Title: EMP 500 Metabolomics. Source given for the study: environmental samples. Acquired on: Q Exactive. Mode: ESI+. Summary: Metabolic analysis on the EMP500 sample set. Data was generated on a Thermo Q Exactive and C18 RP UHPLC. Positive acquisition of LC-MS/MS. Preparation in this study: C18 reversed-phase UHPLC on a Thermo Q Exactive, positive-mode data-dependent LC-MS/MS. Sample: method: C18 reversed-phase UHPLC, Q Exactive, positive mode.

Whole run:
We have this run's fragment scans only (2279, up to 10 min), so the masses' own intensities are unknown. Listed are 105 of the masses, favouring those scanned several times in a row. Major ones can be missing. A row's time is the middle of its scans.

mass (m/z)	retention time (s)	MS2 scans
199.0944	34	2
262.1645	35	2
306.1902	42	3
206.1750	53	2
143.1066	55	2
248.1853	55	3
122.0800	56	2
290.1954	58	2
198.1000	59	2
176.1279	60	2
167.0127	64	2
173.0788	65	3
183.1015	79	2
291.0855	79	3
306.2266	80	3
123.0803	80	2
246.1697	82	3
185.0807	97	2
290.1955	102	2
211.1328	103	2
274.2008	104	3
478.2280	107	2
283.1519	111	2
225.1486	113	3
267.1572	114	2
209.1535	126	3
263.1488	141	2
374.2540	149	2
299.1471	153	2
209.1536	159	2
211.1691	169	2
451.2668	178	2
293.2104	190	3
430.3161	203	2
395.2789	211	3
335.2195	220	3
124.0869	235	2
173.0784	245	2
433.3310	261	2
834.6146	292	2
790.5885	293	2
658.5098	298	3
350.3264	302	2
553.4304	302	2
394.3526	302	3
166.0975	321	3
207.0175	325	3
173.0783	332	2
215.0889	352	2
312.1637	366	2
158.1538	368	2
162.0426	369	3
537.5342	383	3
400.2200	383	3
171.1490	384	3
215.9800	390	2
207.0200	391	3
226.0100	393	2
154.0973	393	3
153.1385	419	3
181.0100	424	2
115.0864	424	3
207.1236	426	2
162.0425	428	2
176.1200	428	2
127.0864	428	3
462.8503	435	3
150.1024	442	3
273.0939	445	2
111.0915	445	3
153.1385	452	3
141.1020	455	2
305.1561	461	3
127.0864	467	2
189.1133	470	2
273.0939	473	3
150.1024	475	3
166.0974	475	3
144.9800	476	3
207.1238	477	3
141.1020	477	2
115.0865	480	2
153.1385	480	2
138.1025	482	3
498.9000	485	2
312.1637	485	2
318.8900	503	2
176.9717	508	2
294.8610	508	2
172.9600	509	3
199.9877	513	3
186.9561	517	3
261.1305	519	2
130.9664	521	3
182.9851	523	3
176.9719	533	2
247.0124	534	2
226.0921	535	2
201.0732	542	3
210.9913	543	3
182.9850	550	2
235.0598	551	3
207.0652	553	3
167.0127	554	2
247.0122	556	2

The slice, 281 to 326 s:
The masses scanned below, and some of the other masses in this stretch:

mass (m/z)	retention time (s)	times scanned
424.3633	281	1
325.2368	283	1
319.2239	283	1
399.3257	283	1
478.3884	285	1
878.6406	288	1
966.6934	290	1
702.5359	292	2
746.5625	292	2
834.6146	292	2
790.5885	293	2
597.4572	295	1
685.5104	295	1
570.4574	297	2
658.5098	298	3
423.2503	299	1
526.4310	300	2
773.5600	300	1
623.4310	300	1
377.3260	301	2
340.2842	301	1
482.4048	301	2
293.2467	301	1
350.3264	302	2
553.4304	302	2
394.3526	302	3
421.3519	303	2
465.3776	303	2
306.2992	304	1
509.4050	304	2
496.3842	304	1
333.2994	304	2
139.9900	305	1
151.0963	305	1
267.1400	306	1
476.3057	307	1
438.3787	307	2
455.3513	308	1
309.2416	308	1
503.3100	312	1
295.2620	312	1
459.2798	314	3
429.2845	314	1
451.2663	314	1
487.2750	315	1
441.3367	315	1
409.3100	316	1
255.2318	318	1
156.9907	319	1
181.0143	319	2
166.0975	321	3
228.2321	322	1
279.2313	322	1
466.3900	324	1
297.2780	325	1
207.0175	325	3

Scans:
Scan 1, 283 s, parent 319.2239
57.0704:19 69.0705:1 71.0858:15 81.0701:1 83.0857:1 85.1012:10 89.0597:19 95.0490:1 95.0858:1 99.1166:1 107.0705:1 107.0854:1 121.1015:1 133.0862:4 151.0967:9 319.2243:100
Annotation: Composition C18H32NaO3+; not identified further. Another ion of the same compound would help confirm this. Estimated probability 0.93.

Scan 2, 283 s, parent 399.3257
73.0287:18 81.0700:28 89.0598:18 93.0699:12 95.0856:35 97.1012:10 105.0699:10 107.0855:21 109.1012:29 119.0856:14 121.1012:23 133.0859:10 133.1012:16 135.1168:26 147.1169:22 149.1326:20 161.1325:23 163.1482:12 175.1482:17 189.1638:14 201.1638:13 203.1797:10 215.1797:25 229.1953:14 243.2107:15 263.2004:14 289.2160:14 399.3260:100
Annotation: Assigned product ions: 109.1012 C8H13+, 95.0856 C7H11+, 81.0700 C6H9+. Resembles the [M+H-2H2O]+ spectrum of ChenoDeoxyCholic acid (CC(CCC(=O)O)C1CCC2C3C(O)CC4CC(O)CCC4(C)C3CCC12C, m/z 357.2788); the precursor differs by +C3H6. Ion formula C27H43O2+. Treat the relationship as a lead only.

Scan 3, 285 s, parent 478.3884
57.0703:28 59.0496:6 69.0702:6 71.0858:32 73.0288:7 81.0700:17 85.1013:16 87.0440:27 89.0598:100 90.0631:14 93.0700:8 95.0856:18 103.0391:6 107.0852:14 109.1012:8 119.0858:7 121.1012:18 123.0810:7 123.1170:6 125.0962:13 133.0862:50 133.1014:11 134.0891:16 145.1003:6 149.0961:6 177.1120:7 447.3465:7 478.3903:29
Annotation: Best ion formula, uncertain: C29H52NO4+. Estimated probability 0.59.

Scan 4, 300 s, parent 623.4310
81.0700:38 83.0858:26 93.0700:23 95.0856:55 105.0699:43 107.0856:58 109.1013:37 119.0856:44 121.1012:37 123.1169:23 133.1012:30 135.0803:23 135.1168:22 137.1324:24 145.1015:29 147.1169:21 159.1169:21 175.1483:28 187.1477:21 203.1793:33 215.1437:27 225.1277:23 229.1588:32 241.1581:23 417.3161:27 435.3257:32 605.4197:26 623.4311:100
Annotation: Precursor loses H2O to 605.4197. Best ion formula, uncertain: C39H59O6+. Estimated probability 0.58.

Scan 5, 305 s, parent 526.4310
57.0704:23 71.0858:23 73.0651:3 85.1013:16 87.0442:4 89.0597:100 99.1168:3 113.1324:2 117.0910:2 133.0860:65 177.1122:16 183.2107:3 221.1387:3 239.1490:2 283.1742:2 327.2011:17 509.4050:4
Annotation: [M+NH4]+ of C27H56O8; a weak lead is CCCCCCCCCCCCCOCCOCCOCCOCCOCCOCCOCCO or something close to it. Estimated probability 0.69. Class: Organooxygen compounds.

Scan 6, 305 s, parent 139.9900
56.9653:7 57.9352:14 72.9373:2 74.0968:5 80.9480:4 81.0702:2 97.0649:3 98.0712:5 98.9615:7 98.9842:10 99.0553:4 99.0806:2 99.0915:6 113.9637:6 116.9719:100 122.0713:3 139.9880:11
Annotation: Likely inorganic or metal-containing ion. A better scan would help confirm this. Estimated probability 0.78.

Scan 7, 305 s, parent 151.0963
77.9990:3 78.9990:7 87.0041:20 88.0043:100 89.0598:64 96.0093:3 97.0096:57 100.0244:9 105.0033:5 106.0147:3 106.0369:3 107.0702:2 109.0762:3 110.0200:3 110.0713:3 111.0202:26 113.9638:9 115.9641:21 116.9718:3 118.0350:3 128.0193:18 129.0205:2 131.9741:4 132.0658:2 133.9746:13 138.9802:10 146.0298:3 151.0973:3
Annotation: Composition C6H15O4+; not identified further. May be an in-source fragment. Much of the strong signal is not assigned to this ion.

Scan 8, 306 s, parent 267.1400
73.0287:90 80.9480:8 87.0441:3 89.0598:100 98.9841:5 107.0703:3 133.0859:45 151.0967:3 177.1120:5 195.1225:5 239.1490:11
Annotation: Low-mass fragments fit 89.0598 C4H9O2+, 73.0287 C3H5O2+. Often a marker: 89.0598 (polyethylene glycol unit); isomers are possible. No confident formula. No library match.

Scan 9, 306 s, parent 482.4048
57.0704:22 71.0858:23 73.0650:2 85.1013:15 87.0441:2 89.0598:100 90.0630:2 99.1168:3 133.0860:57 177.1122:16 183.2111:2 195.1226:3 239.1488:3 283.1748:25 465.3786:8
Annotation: C25H56NO7+; most likely C25H52O7 as [M+NH4]+. No structure assigned. Estimated probability 0.89. Class: Organooxygen compounds.
Structure candidates for C25H52O7 [M+NH4]+, most likely first:
- CCCCCCCCCCCCCOCCOCCOCCOCCOCCOCCO, p=28%
- CCCCCCCCCCCC(C)OCCOCCOCCOCCOCCOCCO (in silico), p=6%
- none of these, p=66%

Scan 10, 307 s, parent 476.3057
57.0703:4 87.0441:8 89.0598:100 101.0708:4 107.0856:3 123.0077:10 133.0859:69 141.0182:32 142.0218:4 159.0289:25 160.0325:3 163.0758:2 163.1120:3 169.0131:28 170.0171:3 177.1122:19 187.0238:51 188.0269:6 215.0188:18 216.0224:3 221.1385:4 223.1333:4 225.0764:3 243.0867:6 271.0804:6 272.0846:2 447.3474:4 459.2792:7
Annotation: Likely decaethylene glycol, OCCOCCOCCOCCOCCOCCOCCOCCOCCOCCO (C20H42O11, [M+NH4]+). Estimated probability 0.76.
Structure candidates for C20H42O11 [M+NH4]+, most likely first:
- decaethylene glycol, OCCOCCOCCOCCOCCOCCOCCOCCOCCOCCO, p=76%
- none of these, p=24%

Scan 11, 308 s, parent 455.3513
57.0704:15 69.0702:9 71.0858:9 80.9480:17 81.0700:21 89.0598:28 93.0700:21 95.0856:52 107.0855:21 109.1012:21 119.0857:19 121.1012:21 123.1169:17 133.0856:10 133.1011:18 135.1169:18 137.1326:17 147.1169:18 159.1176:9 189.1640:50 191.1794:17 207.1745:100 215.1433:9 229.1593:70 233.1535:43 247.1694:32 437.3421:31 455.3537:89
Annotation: Fragment formulas: 229.1593 C16H21O+, 207.1745 C14H23O+, 189.1640 C14H21+, 95.0856 C7H11+. Composition C30H47O3+; not identified further. Estimated probability 1.00. Class: Prenol lipids.

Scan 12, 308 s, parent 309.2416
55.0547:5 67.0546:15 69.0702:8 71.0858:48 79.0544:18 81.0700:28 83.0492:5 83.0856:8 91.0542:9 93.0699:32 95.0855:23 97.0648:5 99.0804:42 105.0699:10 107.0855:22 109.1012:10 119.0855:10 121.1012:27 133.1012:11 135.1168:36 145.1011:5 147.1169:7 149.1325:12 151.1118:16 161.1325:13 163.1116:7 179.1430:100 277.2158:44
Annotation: Precursor loses CH4O to 277.2158. A weak lead: FA 18:3;O methyl ester, C19H32O3, [M+H]+. Estimated probability 0.65.

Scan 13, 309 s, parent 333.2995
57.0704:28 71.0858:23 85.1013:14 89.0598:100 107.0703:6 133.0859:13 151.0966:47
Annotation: Peaks explained: 151.0966 C6H15O4+, 85.1013 C6H13+, 71.0858 C5H11+, 57.0704 C4H9+. [M+H]+ of C19H40O4; a weak lead is 2-[2-(2-tridecoxyethoxy)ethoxy]ethanol, CCCCCCCCCCCCCOCCOCCOCCO or something close to it. Estimated probability 0.65. Class: Organooxygen compounds.

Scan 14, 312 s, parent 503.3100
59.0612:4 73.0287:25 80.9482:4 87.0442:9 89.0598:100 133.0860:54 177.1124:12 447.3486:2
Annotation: Low-mass fragments fit 133.0860 C6H13O3+, 89.0598 C4H9O2+, 87.0442 C4H7O2+, 73.0287 C3H5O2+. Often a marker: 133.0860 (polyethylene glycol unit), 89.0598 (polyethylene glycol unit); isomers are possible. Tentative formulas, best first: C28H43N2O6+ 0.27. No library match.

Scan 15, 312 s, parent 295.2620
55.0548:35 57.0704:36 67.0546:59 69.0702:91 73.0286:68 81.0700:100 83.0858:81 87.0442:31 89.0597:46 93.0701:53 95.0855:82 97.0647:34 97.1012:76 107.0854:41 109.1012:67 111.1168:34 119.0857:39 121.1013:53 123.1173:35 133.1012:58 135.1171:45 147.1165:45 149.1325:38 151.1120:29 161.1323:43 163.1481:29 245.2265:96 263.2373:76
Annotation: Assigned ions: 245.2265 C18H29+, 95.0855 C7H11+, 81.0700 C6H9+, 69.0702 C5H9+. A weak lead: FA 18:1;O methyl ester, C19H36O3, [M+H-H2O]+. Estimated probability 0.65.

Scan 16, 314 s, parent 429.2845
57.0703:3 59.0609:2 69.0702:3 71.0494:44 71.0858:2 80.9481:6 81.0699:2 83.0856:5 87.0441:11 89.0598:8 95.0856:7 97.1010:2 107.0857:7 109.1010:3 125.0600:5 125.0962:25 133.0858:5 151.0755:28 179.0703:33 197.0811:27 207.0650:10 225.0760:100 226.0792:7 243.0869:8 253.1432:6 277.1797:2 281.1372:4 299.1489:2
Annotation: C23H41O7+; most likely C23H40O7 as [M+H]+. No structure assigned. Estimated probability 0.88.

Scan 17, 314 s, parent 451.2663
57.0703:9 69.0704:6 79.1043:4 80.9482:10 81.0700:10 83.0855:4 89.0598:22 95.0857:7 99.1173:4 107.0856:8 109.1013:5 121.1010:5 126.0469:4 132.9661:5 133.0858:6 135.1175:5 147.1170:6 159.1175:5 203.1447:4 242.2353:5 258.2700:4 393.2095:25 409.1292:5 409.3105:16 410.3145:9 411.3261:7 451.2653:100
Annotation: Appears at about the same time as scan 16, and together they fit one molecule, C23H40O7, as [M+H]+ there and [M+Na]+ here. That would make the ion C23H40NaO7+.

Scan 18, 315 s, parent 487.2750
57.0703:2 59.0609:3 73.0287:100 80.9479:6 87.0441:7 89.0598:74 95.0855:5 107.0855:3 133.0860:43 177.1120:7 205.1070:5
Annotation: Best ion formula, uncertain: C21H43O12+. Estimated probability 0.54.
Structure candidates for C21H42O12 [M+H]+, most likely first:
- O=COCCOCCOCCOCCOCCOCCOCCOCCOCCOCCO (in silico), p=14%
- none of these, p=86%

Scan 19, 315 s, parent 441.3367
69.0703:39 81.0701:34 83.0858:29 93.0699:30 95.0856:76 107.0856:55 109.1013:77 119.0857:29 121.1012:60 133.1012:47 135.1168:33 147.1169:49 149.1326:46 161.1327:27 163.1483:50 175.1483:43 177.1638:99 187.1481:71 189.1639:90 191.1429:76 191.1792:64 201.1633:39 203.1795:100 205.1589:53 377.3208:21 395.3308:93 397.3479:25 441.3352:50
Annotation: Peaks explained: 203.1795 C15H23+, 177.1638 C13H21+. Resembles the [M+H]+ spectrum of Ursolic acid (CC1CCC2(C(=O)O)CCC3(C)C(=CCC4C5(C)CCC(O)C(C)(C)C5CCC43C)C2C1C, m/z 457.3676); the precursor differs by -CH4. Ion C29H45O3+, neutral C29H44O3. Treat the relationship as a lead only.

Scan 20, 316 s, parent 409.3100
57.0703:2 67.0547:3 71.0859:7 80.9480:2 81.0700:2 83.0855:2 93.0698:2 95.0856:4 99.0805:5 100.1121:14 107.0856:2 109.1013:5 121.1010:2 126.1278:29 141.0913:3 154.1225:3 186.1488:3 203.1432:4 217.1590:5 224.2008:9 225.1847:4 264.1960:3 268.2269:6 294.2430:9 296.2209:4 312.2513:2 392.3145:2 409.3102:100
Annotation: Composition C28H41O2+; not identified further. A better scan would help confirm this.

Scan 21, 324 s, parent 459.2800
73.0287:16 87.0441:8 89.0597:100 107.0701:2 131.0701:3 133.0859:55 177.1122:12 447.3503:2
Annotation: Tentatively decaethylene glycol, OCCOCCOCCOCCOCCOCCOCCOCCOCCOCCO (C20H42O11, [M+H]+). Estimated probability 0.67. Class: Organooxygen compounds.
Structure candidates for C20H42O11 [M+H]+, most likely first:
- decaethylene glycol, OCCOCCOCCOCCOCCOCCOCCOCCOCCOCCO, p=67%
- none of these, p=33%

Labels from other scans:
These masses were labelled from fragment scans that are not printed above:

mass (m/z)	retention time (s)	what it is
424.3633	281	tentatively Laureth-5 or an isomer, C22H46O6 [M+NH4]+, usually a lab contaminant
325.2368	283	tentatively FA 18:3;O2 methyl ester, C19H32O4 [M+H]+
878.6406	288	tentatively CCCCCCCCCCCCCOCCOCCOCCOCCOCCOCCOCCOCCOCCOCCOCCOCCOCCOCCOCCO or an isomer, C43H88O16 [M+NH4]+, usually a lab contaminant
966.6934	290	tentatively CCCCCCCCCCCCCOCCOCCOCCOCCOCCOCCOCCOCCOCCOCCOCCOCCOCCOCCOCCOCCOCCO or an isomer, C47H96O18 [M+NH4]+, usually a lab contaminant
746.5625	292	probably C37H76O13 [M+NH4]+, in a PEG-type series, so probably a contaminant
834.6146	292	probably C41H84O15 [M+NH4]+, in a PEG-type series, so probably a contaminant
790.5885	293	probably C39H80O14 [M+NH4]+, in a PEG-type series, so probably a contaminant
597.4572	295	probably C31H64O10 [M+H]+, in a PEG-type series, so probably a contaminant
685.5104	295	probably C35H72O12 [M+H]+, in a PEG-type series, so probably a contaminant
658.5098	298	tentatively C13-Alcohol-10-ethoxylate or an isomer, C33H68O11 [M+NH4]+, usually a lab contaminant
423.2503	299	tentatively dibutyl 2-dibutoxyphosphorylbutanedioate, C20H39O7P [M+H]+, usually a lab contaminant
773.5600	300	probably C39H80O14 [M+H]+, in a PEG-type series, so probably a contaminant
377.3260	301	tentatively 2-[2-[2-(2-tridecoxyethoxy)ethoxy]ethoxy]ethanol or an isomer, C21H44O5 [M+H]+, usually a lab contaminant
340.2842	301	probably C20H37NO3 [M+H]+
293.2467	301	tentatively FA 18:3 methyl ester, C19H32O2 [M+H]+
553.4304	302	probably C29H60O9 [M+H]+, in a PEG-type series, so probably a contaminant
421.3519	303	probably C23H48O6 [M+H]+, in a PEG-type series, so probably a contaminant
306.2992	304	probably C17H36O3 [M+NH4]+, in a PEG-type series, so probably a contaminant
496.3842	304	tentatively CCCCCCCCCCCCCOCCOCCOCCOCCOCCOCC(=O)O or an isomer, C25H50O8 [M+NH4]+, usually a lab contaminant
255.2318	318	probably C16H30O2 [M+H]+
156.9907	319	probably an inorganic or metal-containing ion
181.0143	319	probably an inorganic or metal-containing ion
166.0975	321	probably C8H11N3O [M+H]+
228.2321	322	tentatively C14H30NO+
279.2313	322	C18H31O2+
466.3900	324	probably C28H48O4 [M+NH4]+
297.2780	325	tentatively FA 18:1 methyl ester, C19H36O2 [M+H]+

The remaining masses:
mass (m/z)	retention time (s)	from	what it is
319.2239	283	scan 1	probably C18H32NaO3+
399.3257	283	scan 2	C27H43O2+
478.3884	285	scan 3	tentatively C29H52NO4+
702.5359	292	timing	probably [M+NH4]+ of the molecule that gives 685.5104 (C35H72O12), in a PEG-type series, so probably a contaminant
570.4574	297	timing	probably [M+NH4]+ of the molecule that gives 553.4304 (C29H60O9), in a PEG-type series, so probably a contaminant
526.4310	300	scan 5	tentatively CCCCCCCCCCCCCOCCOCCOCCOCCOCCOCCOCCO or an isomer, C27H56O8 [M+NH4]+, usually a lab contaminant
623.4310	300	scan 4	tentatively C39H59O6+
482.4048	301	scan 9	probably C25H52O7 [M+NH4]+, in a PEG-type series, so probably a contaminant
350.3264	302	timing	probably [M+NH4]+ of the molecule that gives 333.2994 (tentatively 2-[2-(2-tridecoxyethoxy)ethoxy]ethanol or an isomer), usually a lab contaminant
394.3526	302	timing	probably [M+NH4]+ of the molecule that gives 377.3260 (C21H44O5), usually a lab contaminant
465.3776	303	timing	probably [M+H]+ of the molecule that gives 482.4048 (C25H52O7), in a PEG-type series, so probably a contaminant
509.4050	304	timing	probably [M+H]+ of the molecule that gives 526.4310 (tentatively CCCCCCCCCCCCCOCCOCCOCCOCCOCCOCCOCCO or an isomer), usually a lab contaminant
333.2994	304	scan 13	tentatively 2-[2-(2-tridecoxyethoxy)ethoxy]ethanol or an isomer, C19H40O4 [M+H]+, usually a lab contaminant
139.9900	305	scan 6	probably an inorganic or metal-containing ion
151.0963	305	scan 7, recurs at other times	probably C6H15O4+ (the spectrum may be mixed) (perhaps background, or a peak's tail)
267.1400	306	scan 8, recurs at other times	unassigned (perhaps background, or a peak's tail)
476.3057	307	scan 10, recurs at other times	likely decaethylene glycol, C20H42O11 [M+NH4]+, usually a lab contaminant (perhaps background, or a peak's tail)
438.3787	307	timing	probably [M+NH4]+ of the molecule that gives 421.3519 (C23H48O6), in a PEG-type series, so probably a contaminant
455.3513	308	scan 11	C30H47O3+
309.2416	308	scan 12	tentatively FA 18:3;O methyl ester, C19H32O3 [M+H]+
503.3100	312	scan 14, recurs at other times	unassigned (perhaps background, or a peak's tail)
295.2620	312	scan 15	tentatively FA 18:1;O methyl ester, C19H36O3 [M+H-H2O]+
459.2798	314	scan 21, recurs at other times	tentatively decaethylene glycol, C20H42O11 [M+H]+, usually a lab contaminant (perhaps background, or a peak's tail)
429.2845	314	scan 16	probably C23H40O7 [M+H]+
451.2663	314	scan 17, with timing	probably [M+Na]+ of the molecule that gives 429.2845 (C23H40O7)
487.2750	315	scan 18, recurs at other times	tentatively C21H43O12+ (perhaps background, or a peak's tail)
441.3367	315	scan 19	probably C29H44O3 [M+H]+
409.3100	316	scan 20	probably C28H41O2+
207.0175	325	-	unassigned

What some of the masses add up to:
- At 295 s, 2 masses probably come from one molecule, C35H72O12, in a PEG-type series, so probably a contaminant: 685.5104 [M+H]+ and 702.5359 [M+NH4]+.
- At 300 s, 2 masses probably come from one molecule, tentatively CCCCCCCCCCCCCOCCOCCOCCOCCOCCOCCOCCO or an isomer (C27H56O8), usually a lab contaminant: 526.4310 [M+NH4]+ and 509.4050 [M+H]+.
- At 301 s, 2 masses probably come from one molecule, tentatively 2-[2-[2-(2-tridecoxyethoxy)ethoxy]ethoxy]ethanol or an isomer (C21H44O5), usually a lab contaminant: 377.3260 [M+H]+ and 394.3526 [M+NH4]+.
- At 301 s, 2 masses probably come from one molecule, C25H52O7, in a PEG-type series, so probably a contaminant: 482.4048 [M+NH4]+ and 465.3776 [M+H]+.
- At 302 s, 2 masses probably come from one molecule, C29H60O9, in a PEG-type series, so probably a contaminant: 553.4304 [M+H]+ and 570.4574 [M+NH4]+.
- At 303 s, 2 masses probably come from one molecule, C23H48O6, in a PEG-type series, so probably a contaminant: 421.3519 [M+H]+ and 438.3787 [M+NH4]+.
- At 304 s, 2 masses probably come from one molecule, tentatively 2-[2-(2-tridecoxyethoxy)ethoxy]ethanol or an isomer (C19H40O4), usually a lab contaminant: 333.2994 [M+H]+ and 350.3264 [M+NH4]+.
- At 314 s, 2 masses probably come from one molecule, C23H40O7: 429.2845 [M+H]+ and 451.2663 [M+Na]+.